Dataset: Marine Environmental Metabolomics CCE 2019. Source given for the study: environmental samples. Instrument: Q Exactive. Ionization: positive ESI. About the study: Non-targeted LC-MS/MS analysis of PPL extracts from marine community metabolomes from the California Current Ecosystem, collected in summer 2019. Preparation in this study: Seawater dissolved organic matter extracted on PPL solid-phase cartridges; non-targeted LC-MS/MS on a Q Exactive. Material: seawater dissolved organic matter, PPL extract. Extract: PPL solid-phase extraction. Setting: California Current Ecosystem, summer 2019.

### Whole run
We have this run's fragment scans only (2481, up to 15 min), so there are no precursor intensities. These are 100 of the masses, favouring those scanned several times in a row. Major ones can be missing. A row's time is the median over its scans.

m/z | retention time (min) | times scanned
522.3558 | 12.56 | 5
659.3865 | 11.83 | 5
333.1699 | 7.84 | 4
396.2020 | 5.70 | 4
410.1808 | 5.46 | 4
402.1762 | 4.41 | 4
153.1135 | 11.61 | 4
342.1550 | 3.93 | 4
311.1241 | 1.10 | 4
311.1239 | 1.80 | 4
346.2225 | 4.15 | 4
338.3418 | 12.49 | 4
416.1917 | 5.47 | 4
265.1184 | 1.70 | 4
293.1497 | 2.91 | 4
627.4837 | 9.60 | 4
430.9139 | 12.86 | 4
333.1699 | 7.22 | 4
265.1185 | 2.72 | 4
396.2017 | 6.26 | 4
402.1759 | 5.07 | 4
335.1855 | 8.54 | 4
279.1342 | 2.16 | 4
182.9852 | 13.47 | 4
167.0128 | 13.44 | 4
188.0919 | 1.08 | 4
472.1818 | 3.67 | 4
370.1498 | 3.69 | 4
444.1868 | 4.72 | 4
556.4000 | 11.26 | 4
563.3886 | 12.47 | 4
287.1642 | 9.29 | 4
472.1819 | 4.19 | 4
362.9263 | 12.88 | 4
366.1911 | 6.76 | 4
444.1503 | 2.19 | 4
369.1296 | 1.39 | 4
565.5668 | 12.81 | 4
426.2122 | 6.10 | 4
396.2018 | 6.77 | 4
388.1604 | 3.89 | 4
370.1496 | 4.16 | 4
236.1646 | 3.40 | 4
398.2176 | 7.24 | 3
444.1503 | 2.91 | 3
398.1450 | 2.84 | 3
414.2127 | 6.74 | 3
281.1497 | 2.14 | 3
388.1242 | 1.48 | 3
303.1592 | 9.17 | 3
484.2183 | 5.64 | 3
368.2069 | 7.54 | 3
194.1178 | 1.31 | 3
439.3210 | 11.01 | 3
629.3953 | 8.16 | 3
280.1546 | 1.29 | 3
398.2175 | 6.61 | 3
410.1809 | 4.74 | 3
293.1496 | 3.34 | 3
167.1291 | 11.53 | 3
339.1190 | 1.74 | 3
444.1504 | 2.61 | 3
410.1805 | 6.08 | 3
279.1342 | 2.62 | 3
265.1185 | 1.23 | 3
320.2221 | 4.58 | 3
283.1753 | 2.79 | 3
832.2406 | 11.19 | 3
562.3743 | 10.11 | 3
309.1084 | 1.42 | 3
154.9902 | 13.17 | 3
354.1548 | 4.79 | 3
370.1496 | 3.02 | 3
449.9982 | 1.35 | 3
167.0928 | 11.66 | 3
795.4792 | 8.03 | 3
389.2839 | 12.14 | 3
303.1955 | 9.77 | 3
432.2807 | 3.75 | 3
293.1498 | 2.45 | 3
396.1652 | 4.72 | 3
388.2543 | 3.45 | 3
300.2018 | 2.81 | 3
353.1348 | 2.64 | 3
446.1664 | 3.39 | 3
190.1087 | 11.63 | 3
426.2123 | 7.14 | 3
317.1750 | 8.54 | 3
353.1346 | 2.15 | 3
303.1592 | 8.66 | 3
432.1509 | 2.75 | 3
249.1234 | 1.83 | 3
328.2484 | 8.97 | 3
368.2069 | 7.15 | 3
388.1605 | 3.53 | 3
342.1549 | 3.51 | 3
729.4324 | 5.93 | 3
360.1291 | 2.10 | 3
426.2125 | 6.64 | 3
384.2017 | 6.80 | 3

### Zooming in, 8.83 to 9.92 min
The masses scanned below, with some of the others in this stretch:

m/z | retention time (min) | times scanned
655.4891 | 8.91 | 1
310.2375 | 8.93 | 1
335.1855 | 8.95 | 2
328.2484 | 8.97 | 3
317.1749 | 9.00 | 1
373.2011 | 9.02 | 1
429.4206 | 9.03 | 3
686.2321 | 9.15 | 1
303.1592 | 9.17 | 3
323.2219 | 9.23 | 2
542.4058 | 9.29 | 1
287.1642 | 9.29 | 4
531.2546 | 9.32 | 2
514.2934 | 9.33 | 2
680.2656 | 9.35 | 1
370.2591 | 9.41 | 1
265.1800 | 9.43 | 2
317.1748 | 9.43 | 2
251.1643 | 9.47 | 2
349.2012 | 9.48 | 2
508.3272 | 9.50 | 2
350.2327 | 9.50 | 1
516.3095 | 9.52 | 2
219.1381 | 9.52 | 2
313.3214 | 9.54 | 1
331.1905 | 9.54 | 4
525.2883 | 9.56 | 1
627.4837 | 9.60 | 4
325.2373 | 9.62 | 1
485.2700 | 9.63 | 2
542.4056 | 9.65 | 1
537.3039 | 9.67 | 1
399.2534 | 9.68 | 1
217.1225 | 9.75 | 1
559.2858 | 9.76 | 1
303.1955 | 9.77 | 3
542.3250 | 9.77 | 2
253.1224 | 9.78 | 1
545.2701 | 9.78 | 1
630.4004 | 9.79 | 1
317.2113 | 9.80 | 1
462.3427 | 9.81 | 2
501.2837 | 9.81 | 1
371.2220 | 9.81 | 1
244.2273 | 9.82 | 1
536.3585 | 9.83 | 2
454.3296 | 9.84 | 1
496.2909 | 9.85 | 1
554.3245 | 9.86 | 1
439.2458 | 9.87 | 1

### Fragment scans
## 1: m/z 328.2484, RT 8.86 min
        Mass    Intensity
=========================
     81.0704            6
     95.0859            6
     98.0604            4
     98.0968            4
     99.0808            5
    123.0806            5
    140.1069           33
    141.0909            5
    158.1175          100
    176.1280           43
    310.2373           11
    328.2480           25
[M+H]+ of C18H33NO4; probably CC(C)CC1NC(=O)CCCCCCCC(C)OC(=O)CC1O or a near isomer. Estimated probability 0.77.
Peak assignments: 81.0704 C6H9+; 95.0859 C7H11+; 99.0808 C6H11O+; 123.0806 C8H11O+; 140.1069 C8H14NO+ (loss of C10H20O3); 141.0909 C8H13O2+ (loss of C10H21NO2); 158.1175 C8H16NO2+ (loss of C10H18O2); 176.1280 C8H18NO3+ (loss of C10H16O); 328.2480 C18H34NO4+ precursor
Structure candidates for C18H33NO4 [M+H]+, most likely first: CC(C)CC1NC(=O)CCCCCCCC(C)OC(=O)CC1O (32%); other (68%)

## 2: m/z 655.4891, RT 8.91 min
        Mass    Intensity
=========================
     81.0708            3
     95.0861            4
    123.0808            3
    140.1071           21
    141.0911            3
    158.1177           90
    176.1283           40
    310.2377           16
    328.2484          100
Comes out with scan 1, and together they fit one molecule, C18H33NO4, as [M+H]+ there and [2M+H]+ here. That would make the ion C36H67N2O8+.
Peak assignments: 140.1071 C8H14NO+; 158.1177 C8H16NO2+; 176.1283 C8H18NO3+

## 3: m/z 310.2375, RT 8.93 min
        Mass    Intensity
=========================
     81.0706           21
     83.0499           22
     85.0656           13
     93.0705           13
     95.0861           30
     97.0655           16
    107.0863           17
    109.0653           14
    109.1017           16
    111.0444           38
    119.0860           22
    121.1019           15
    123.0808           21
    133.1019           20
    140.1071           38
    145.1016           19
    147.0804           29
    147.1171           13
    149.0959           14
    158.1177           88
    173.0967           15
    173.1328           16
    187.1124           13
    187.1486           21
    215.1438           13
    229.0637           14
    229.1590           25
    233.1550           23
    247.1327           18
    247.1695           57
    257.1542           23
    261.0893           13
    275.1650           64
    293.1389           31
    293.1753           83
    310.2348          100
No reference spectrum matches. Formula: undetermined. Small ions: 147.1171 C11H15+, 123.0808 C8H11O+, 121.1019 C9H13+, 119.0860 C9H11+, 111.0444 C6H7O2+, 109.1017 C8H13+, 109.0653 C7H9O+, 107.0863 C8H11+, 97.0655 C6H9O+, 95.0861 C7H11+, 93.0705 C7H9+, 85.0656 C5H9O+, 83.0499 C5H7O+, 81.0706 C6H9+.

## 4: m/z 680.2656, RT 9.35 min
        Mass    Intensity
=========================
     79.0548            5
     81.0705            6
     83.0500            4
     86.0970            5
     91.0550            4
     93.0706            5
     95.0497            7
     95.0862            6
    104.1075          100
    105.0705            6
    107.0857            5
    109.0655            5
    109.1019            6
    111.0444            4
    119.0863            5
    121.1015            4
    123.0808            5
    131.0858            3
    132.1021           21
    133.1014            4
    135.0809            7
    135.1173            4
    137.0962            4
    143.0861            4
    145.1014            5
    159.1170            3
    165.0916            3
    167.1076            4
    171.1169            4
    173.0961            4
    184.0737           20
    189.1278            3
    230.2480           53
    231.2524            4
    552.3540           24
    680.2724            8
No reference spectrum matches. Formula: undetermined. Small ions: 135.0809 C9H11O+, 132.1021 C6H14NO2+, 123.0808 C8H11O+, 109.1019 C8H13+, 105.0705 C8H9+, 104.1075 C5H14NO+, 95.0862 C7H11+, 95.0497 C6H7O+, 93.0706 C7H9+, 81.0705 C6H9+.

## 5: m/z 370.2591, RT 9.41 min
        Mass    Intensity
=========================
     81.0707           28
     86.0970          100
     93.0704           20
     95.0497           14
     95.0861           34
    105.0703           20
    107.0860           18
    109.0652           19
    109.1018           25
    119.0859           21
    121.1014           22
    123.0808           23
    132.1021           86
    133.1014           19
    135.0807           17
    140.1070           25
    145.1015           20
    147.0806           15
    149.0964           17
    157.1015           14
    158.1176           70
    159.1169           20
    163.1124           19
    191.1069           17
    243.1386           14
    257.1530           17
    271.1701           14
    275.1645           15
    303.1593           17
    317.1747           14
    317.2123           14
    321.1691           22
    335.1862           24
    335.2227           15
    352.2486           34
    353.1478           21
Ion C20H36NO5+, likely [M+H]+ of C20H35NO5; structure open. Estimated probability 0.81. Likely class: Carboxylic acids and derivatives.
Peak assignments: 81.0707 C6H9+; 86.0970 C5H12N+; 93.0704 C7H9+; 95.0497 C6H7O+; 95.0861 C7H11+; 105.0703 C8H9+; 107.0860 C8H11+; 109.0652 C7H9O+; 109.1018 C8H13+; 119.0859 C9H11+; 121.1014 C9H13+; 123.0808 C8H11O+; 132.1021 C6H14NO2+; 135.0807 C9H11O+; 140.1070 C8H14NO+; 147.0806 C10H11O+; 149.0964 C10H13O+; 157.1015 C12H13+; 158.1176 C8H16NO2+; 159.1169 C12H15+; 163.1124 C11H15O+; 191.1069 C12H15O2+; 271.1701 C18H23O2+; 275.1645 C17H23O3+; 317.2123 C20H29O3+ (loss of 2 H2O + NH3); 335.2227 C20H31O4+ (loss of H2O + NH3); 352.2486 C20H34NO4+ (loss of H2O)

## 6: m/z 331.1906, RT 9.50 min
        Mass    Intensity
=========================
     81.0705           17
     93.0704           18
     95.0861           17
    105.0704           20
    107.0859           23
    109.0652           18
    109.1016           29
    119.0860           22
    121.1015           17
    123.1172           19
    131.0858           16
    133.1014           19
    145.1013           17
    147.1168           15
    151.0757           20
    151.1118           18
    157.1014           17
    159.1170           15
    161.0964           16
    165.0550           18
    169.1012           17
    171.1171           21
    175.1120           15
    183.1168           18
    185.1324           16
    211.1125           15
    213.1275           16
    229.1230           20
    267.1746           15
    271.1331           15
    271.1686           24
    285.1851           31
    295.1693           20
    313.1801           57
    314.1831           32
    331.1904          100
Composition C20H27O4+; not identified further. Estimated probability 0.99.
Peak assignments: 81.0705 C6H9+; 93.0704 C7H9+; 95.0861 C7H11+; 105.0704 C8H9+; 107.0859 C8H11+; 109.0652 C7H9O+; 109.1016 C8H13+; 119.0860 C9H11+; 121.1015 C9H13+; 123.1172 C9H15+; 131.0858 C10H11+; 147.1168 C11H15+ (loss of C9H12O4); 151.0757 C9H11O2+ (loss of C11H16O2); 151.1118 C10H15O+ (loss of C10H12O3); 157.1014 C12H13+ (loss of C8H14O4); 159.1170 C12H15+ (loss of C8H12O4); 161.0964 C11H13O+ (loss of C9H14O3); 165.0550 C9H9O3+ (loss of C11H18O); 169.1012 C13H13+ (loss of C7H14O4); 171.1171 C13H15+ (loss of C7H12O4); 175.1120 C12H15O+ (loss of C8H12O3); 183.1168 C14H15+ (loss of C6H12O4); 185.1324 C14H17+ (loss of C6H10O4); 211.1125 C15H15O+ (loss of C5H12O3); 213.1275 C15H17O+ (loss of C5H10O3); 229.1230 C15H17O2+ (loss of C5H10O2); 267.1746 C19H23O+ (loss of CH2O2 + H2O); 271.1331 C17H19O3+ (loss of C3H8O); 331.1904 C20H27O4+ precursor

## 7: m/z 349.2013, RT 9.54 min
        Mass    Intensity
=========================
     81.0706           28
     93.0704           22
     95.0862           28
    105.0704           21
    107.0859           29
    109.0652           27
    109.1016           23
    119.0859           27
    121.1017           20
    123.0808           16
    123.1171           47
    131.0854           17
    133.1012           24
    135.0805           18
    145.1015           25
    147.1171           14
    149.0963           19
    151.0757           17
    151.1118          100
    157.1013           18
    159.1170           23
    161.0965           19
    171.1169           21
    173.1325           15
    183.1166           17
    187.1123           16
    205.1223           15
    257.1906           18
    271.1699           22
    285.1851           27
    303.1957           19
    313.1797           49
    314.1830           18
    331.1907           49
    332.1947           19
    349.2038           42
Ion C20H29O5+, likely [M+H]+ of C20H28O5; structure open. Estimated probability 0.86.
Peak assignments: 81.0706 C6H9+; 93.0704 C7H9+; 95.0862 C7H11+; 105.0704 C8H9+; 107.0859 C8H11+; 109.0652 C7H9O+; 109.1016 C8H13+; 119.0859 C9H11+; 121.1017 C9H13+; 123.0808 C8H11O+; 123.1171 C9H15+; 131.0854 C10H11+; 135.0805 C9H11O+; 147.1171 C11H15+; 149.0963 C10H13O+; 151.0757 C9H11O2+ (loss of C11H18O3); 151.1118 C10H15O+ (loss of C10H14O4); 157.1013 C12H13+ (loss of C8H16O5); 159.1170 C12H15+ (loss of C8H14O5); 161.0965 C11H13O+ (loss of C9H16O4); 171.1169 C13H15+ (loss of C7H14O5); 173.1325 C13H17+ (loss of C7H12O5); 183.1166 C14H15+ (loss of C6H14O5); 187.1123 C13H15O+ (loss of C7H14O4); 205.1223 C13H17O2+ (loss of C7H12O3); 257.1906 C18H25O+ (loss of C2H4O4); 271.1699 C18H23O2+ (loss of C2H6O3); 349.2038 C20H29O5+ precursor

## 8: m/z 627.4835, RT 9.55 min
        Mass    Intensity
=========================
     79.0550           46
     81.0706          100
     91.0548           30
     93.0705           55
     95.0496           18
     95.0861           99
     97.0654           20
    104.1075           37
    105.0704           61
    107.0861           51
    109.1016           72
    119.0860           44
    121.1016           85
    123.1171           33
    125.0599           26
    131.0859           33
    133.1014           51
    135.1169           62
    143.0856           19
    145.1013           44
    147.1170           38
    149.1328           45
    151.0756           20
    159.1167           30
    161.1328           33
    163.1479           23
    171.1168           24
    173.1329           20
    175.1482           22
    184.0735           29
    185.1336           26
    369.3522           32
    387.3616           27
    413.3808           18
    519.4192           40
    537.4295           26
Ion C36H67O8+, likely [M+H]+ of C36H66O8; structure open. Estimated probability 0.84.
Peak assignments: 79.0550 C6H7+; 81.0706 C6H9+; 91.0548 C7H7+; 93.0705 C7H9+; 95.0496 C6H7O+; 95.0861 C7H11+; 97.0654 C6H9O+; 105.0704 C8H9+; 107.0861 C8H11+; 109.1016 C8H13+; 119.0860 C9H11+; 121.1016 C9H13+; 123.1171 C9H15+; 125.0599 C7H9O2+; 131.0859 C10H11+; 135.1169 C10H15+; 143.0856 C11H11+; 147.1170 C11H15+; 149.1328 C11H17+; 151.0756 C9H11O2+; 159.1167 C12H15+; 161.1328 C12H17+; 163.1479 C12H19+; 171.1168 C13H15+; 173.1329 C13H17+; 175.1482 C13H19+; 185.1336 C14H17+

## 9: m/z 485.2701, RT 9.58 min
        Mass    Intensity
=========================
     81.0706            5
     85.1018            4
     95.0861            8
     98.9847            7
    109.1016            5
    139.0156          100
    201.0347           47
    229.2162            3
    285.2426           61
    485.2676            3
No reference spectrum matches. Formula: undetermined. Small ions: 109.1016 C8H13+, 95.0861 C7H11+, 81.0706 C6H9+.

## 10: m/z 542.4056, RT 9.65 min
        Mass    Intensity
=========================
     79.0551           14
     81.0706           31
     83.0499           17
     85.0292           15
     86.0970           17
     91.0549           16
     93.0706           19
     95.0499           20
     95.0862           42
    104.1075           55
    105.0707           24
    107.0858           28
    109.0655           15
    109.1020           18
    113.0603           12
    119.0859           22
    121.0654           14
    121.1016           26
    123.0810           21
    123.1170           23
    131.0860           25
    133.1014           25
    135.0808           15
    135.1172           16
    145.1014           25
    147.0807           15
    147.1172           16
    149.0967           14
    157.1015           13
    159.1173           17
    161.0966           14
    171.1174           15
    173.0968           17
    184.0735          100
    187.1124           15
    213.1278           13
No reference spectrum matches. Formula: undetermined. Small ions: 171.1174 C13H15+, 159.1173 C12H15+, 157.1015 C12H13+, 149.0967 C10H13O+, 147.1172 C11H15+, 147.0807 C10H11O+, 135.1172 C10H15+, 135.0808 C9H11O+, 131.0860 C10H11+, 123.1170 C9H15+, 123.0810 C8H11O+, 121.1016 C9H13+, 121.0654 C8H9O+, 119.0859 C9H11+, 113.0603 C6H9O2+, 109.1020 C8H13+, 109.0655 C7H9O+, 107.0858 C8H11+, 105.0707 C8H9+, 104.1075 C5H14NO+, 95.0862 C7H11+, 95.0499 C6H7O+, 93.0706 C7H9+, 91.0549 C7H7+, 86.0970 C5H12N+, 85.0292 C4H5O2+, 83.0499 C5H7O+, 81.0706 C6H9+, 79.0551 C6H7+.

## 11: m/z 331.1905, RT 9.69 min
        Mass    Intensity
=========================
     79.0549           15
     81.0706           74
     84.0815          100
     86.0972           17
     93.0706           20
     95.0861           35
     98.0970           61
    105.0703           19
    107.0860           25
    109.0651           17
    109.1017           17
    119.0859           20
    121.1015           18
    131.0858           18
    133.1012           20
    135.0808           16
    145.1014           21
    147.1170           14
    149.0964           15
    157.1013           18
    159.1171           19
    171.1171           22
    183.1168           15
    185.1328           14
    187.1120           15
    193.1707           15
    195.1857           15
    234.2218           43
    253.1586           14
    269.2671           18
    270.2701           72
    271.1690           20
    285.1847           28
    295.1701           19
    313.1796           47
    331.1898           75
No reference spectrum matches. Formula: undetermined. Mass differences fit 2 H2O to 295.1701, C6H10O4 to 185.1328. Small ions: 171.1171 C13H15+, 159.1171 C12H15+, 149.0964 C10H13O+, 147.1170 C11H15+, 135.0808 C9H11O+, 131.0858 C10H11+, 121.1015 C9H13+, 119.0859 C9H11+, 109.1017 C8H13+, 109.0651 C7H9O+, 107.0860 C8H11+, 105.0703 C8H9+, 98.0970 C6H12N+, 95.0861 C7H11+, 93.0706 C7H9+, 86.0972 C5H12N+, 84.0815 C5H10N+, 81.0706 C6H9+, 79.0549 C6H7+.

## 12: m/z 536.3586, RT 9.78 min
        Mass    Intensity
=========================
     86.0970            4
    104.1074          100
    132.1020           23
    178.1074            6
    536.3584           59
Composition C30H50NO7+; not identified further. A better scan would help confirm this. Estimated probability 0.97.
Peak assignments: 86.0970 C5H12N+; 104.1074 C5H14NO+; 132.1020 C6H14NO2+; 178.1074 C7H16NO4+; 536.3584 C30H50NO7+ precursor

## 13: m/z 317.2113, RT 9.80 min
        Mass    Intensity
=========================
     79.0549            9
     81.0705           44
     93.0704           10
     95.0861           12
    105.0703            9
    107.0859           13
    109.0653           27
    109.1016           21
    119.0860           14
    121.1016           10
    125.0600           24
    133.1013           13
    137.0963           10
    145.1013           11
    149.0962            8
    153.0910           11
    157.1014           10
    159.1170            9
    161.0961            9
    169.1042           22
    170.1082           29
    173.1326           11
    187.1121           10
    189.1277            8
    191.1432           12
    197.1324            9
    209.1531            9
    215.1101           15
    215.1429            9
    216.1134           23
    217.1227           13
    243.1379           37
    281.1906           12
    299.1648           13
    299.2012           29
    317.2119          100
[M+H]+ of C20H28O3; best candidate, uncertain: hydroxyretinoate, CC(C=CC1=C(C)C(O)CCC1(C)C)=CC=CC(C)=CC(=O)O. Estimated probability 0.67.
Peak assignments: 79.0549 C6H7+; 81.0705 C6H9+; 93.0704 C7H9+; 95.0861 C7H11+; 105.0703 C8H9+; 107.0859 C8H11+; 109.0653 C7H9O+; 109.1016 C8H13+; 119.0860 C9H11+ (loss of C11H18O3); 121.1016 C9H13+ (loss of C11H16O3); 125.0600 C7H9O2+ (loss of C13H20O); 137.0963 C9H13O+ (loss of C11H16O2); 149.0962 C10H13O+ (loss of C10H16O2); 153.0910 C9H13O2+ (loss of C11H16O); 157.1014 C12H13+ (loss of C8H16O3); 159.1170 C12H15+ (loss of C8H14O3); 161.0961 C11H13O+ (loss of C9H16O2); 173.1326 C13H17+ (loss of C7H12O3); 187.1121 C13H15O+ (loss of C7H14O2); 189.1277 C13H17O+ (loss of C7H12O2); 191.1432 C13H19O+ (loss of C7H10O2); 197.1324 C15H17+ (loss of C5H12O3); 217.1227 C14H17O2+ (loss of C6H12O); 281.1906 C20H25O+ (loss of 2 H2O); 299.2012 C20H27O2+ (loss of H2O); 317.2119 C20H29O3+ precursor
Structure candidates for C20H28O3 [M+H]+, most likely first: hydroxyretinoate, CC(C=CC1=C(C)C(O)CCC1(C)C)=CC=CC(C)=CC(=O)O (67%); C=CC(C)(O)C=CC=C(C)C=CC1=C(C)C(=O)C(O)CC1(C)C (11%); CC(C=CC1=C(C)CC(O)CC1(C)C)=CC=CC(C)=CC(=O)O (3%); other (19%)

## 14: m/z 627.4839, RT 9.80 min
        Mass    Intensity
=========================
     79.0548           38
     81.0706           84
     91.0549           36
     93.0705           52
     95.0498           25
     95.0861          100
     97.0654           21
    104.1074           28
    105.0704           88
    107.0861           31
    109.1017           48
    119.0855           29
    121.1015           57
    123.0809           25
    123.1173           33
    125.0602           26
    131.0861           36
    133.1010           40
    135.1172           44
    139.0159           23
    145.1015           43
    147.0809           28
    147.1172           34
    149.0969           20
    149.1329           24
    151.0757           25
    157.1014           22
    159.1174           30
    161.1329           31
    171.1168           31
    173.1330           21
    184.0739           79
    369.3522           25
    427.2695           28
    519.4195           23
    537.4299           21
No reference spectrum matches. Formula: undetermined. Small ions: 173.1330 C13H17+, 161.1329 C12H17+, 159.1174 C12H15+, 157.1014 C12H13+, 149.1329 C11H17+, 149.0969 C10H13O+, 147.1172 C11H15+, 135.1172 C10H15+, 131.0861 C10H11+, 125.0602 C7H9O2+, 123.1173 C9H15+, 123.0809 C8H11O+, 121.1015 C9H13+, 119.0855 C9H11+, 109.1017 C8H13+, 107.0861 C8H11+, 105.0704 C8H9+, 104.1074 C5H14NO+, 97.0654 C6H9O+, 95.0861 C7H11+, 95.0498 C6H7O+, 93.0705 C7H9+, 91.0549 C7H7+, 81.0706 C6H9+, 79.0548 C6H7+.

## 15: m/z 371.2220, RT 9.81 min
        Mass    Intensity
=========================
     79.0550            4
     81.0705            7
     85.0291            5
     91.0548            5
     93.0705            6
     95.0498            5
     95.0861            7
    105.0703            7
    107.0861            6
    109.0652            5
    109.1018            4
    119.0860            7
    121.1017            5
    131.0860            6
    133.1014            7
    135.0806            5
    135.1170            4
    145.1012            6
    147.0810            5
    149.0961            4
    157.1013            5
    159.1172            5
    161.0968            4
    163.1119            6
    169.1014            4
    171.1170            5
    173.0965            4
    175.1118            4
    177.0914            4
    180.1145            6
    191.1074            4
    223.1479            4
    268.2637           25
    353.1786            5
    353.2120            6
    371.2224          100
Composition C23H31O4+; not identified further. Estimated probability 1.00.
Peak assignments: 79.0550 C6H7+; 81.0705 C6H9+; 85.0291 C4H5O2+; 91.0548 C7H7+; 93.0705 C7H9+; 95.0498 C6H7O+; 95.0861 C7H11+; 105.0703 C8H9+; 107.0861 C8H11+; 109.0652 C7H9O+; 109.1018 C8H13+; 119.0860 C9H11+; 121.1017 C9H13+; 131.0860 C10H11+; 135.0806 C9H11O+; 135.1170 C10H15+; 147.0810 C10H11O+; 149.0961 C10H13O+; 157.1013 C12H13+; 159.1172 C12H15+; 161.0968 C11H13O+; 163.1119 C11H15O+; 169.1014 C13H13+; 171.1170 C13H15+; 173.0965 C12H13O+ (loss of C11H18O3); 175.1118 C12H15O+ (loss of C11H16O3); 177.0914 C11H13O2+ (loss of C12H18O2); 180.1145 C11H16O2+•; 191.1074 C12H15O2+ (loss of C11H16O2); 353.2120 C23H29O3+ (loss of H2O); 371.2224 C23H31O4+ precursor

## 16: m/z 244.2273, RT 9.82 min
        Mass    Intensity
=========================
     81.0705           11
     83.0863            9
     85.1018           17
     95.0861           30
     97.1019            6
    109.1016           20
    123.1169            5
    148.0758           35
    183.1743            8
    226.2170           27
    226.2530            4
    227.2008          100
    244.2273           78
Tentatively N-lauroylethanolamine, CCCCCCCCCCCC(=O)NCCO or a related isomer (C14H29NO2, [M+H]+). Estimated probability 0.69. Likely class: Organonitrogen compounds.
Peak assignments: 81.0705 C6H9+; 83.0863 C6H11+ (loss of C8H19NO2); 85.1018 C6H13+ (loss of C8H17NO2); 95.0861 C7H11+; 97.1019 C7H13+ (loss of C7H17NO2); 109.1016 C8H13+; 123.1169 C9H15+; 183.1743 C12H23O+ (loss of C2H7NO); 226.2170 C14H28NO+ (loss of H2O); 227.2008 C14H27O2+ (loss of NH3); 244.2273 C14H30NO2+ precursor

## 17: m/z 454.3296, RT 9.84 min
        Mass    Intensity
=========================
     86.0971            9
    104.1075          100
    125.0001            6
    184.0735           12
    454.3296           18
Likely the lipid LPC O-14:0 (C22H48NO6P, [M+H]+). Estimated probability 0.80.
Peak assignments: 86.0971 C5H12N+; 104.1075 C5H14NO+; 125.0001 C2H6O4P+; 184.0735 C5H15NO4P+; 454.3296 C22H49NO6P+ precursor

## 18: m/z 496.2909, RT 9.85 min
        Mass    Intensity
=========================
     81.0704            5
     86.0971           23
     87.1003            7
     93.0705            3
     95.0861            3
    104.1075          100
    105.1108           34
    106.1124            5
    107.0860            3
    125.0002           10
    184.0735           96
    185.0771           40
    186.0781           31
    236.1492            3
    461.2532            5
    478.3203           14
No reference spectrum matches. Formula: undetermined. Small ions: 104.1075 C5H14NO+, 86.0971 C5H12N+.

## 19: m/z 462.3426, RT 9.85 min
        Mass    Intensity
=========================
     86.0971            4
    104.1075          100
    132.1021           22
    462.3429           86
Tentatively LDGCC 14:0, CCCCCCCCCCCCCC(=O)OCC(O)COC(OCC[N+](C)(C)C)C(=O)[O-] or a related isomer (C24H47NO7, [M+H]+). Estimated probability 0.63.
Peak assignments: 104.1075 C5H14NO+; 132.1021 C6H14NO2+; 462.3429 C24H48NO7+ precursor

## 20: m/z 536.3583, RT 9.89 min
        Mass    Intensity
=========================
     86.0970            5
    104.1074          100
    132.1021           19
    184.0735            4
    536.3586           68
Composition C30H50NO7+; not identified further. A better scan would help confirm this. Estimated probability 0.97.
Peak assignments: 86.0970 C5H12N+; 104.1074 C5H14NO+; 132.1021 C6H14NO2+; 536.3586 C30H50NO7+ precursor

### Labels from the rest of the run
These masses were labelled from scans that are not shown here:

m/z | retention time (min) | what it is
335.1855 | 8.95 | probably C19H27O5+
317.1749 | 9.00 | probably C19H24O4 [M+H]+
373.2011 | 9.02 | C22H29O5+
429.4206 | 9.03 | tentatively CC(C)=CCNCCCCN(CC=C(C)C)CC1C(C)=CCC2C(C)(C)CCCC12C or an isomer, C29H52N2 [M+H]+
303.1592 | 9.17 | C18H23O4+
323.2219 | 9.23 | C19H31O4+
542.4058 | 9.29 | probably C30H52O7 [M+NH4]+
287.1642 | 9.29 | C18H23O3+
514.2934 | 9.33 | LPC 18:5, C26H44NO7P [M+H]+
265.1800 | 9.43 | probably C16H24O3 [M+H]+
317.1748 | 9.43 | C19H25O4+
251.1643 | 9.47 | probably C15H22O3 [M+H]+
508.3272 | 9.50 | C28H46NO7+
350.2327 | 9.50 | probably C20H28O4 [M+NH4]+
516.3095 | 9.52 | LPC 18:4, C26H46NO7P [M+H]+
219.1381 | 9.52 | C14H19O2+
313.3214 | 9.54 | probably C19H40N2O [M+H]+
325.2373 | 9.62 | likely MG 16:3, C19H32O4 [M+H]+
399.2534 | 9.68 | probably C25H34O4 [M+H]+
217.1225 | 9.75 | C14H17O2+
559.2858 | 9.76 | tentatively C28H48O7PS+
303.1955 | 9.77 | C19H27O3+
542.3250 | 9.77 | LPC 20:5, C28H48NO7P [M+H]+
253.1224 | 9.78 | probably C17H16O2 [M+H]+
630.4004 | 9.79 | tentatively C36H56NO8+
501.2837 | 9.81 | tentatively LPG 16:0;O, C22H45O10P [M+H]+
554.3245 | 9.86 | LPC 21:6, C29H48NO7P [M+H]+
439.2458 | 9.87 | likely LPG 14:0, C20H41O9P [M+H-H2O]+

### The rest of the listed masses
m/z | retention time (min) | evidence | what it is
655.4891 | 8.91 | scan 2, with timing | probably [2M+H]+ of the molecule that gives 328.2484 (likely CC(C)CC1NC(=O)CCCCCCCC(C)OC(=O)CC1O or an isomer)
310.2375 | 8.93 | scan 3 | unknown
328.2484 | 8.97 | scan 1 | likely CC(C)CC1NC(=O)CCCCCCCC(C)OC(=O)CC1O or an isomer, C18H33NO4 [M+H]+
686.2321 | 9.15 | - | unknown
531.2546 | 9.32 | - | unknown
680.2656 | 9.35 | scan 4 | unknown
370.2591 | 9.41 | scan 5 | probably C20H35NO5 [M+H]+
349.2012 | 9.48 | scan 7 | probably C20H28O5 [M+H]+
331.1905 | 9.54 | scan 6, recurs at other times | C20H27O4+ (perhaps background, or a peak's tail)
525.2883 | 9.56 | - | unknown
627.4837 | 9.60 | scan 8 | probably C36H66O8 [M+H]+
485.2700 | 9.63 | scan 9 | unknown
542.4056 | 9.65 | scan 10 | unknown
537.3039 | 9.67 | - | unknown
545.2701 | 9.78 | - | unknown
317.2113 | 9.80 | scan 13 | tentatively hydroxyretinoate, C20H28O3 [M+H]+
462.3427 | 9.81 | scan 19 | tentatively LDGCC 14:0 or an isomer, C24H47NO7 [M+H]+
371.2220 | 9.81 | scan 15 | C23H31O4+
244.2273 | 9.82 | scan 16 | tentatively N-lauroylethanolamine or an isomer, C14H29NO2 [M+H]+
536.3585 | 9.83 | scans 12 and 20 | probably C30H50NO7+
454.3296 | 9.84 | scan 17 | likely LPC O-14:0, C22H48NO6P [M+H]+
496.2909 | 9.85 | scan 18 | unknown

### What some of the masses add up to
- At 8.97 min, 2 masses probably come from one molecule, likely CC(C)CC1NC(=O)CCCCCCCC(C)OC(=O)CC1O or an isomer (C18H33NO4): 328.2484 [M+H]+ and 655.4891 [2M+H]+.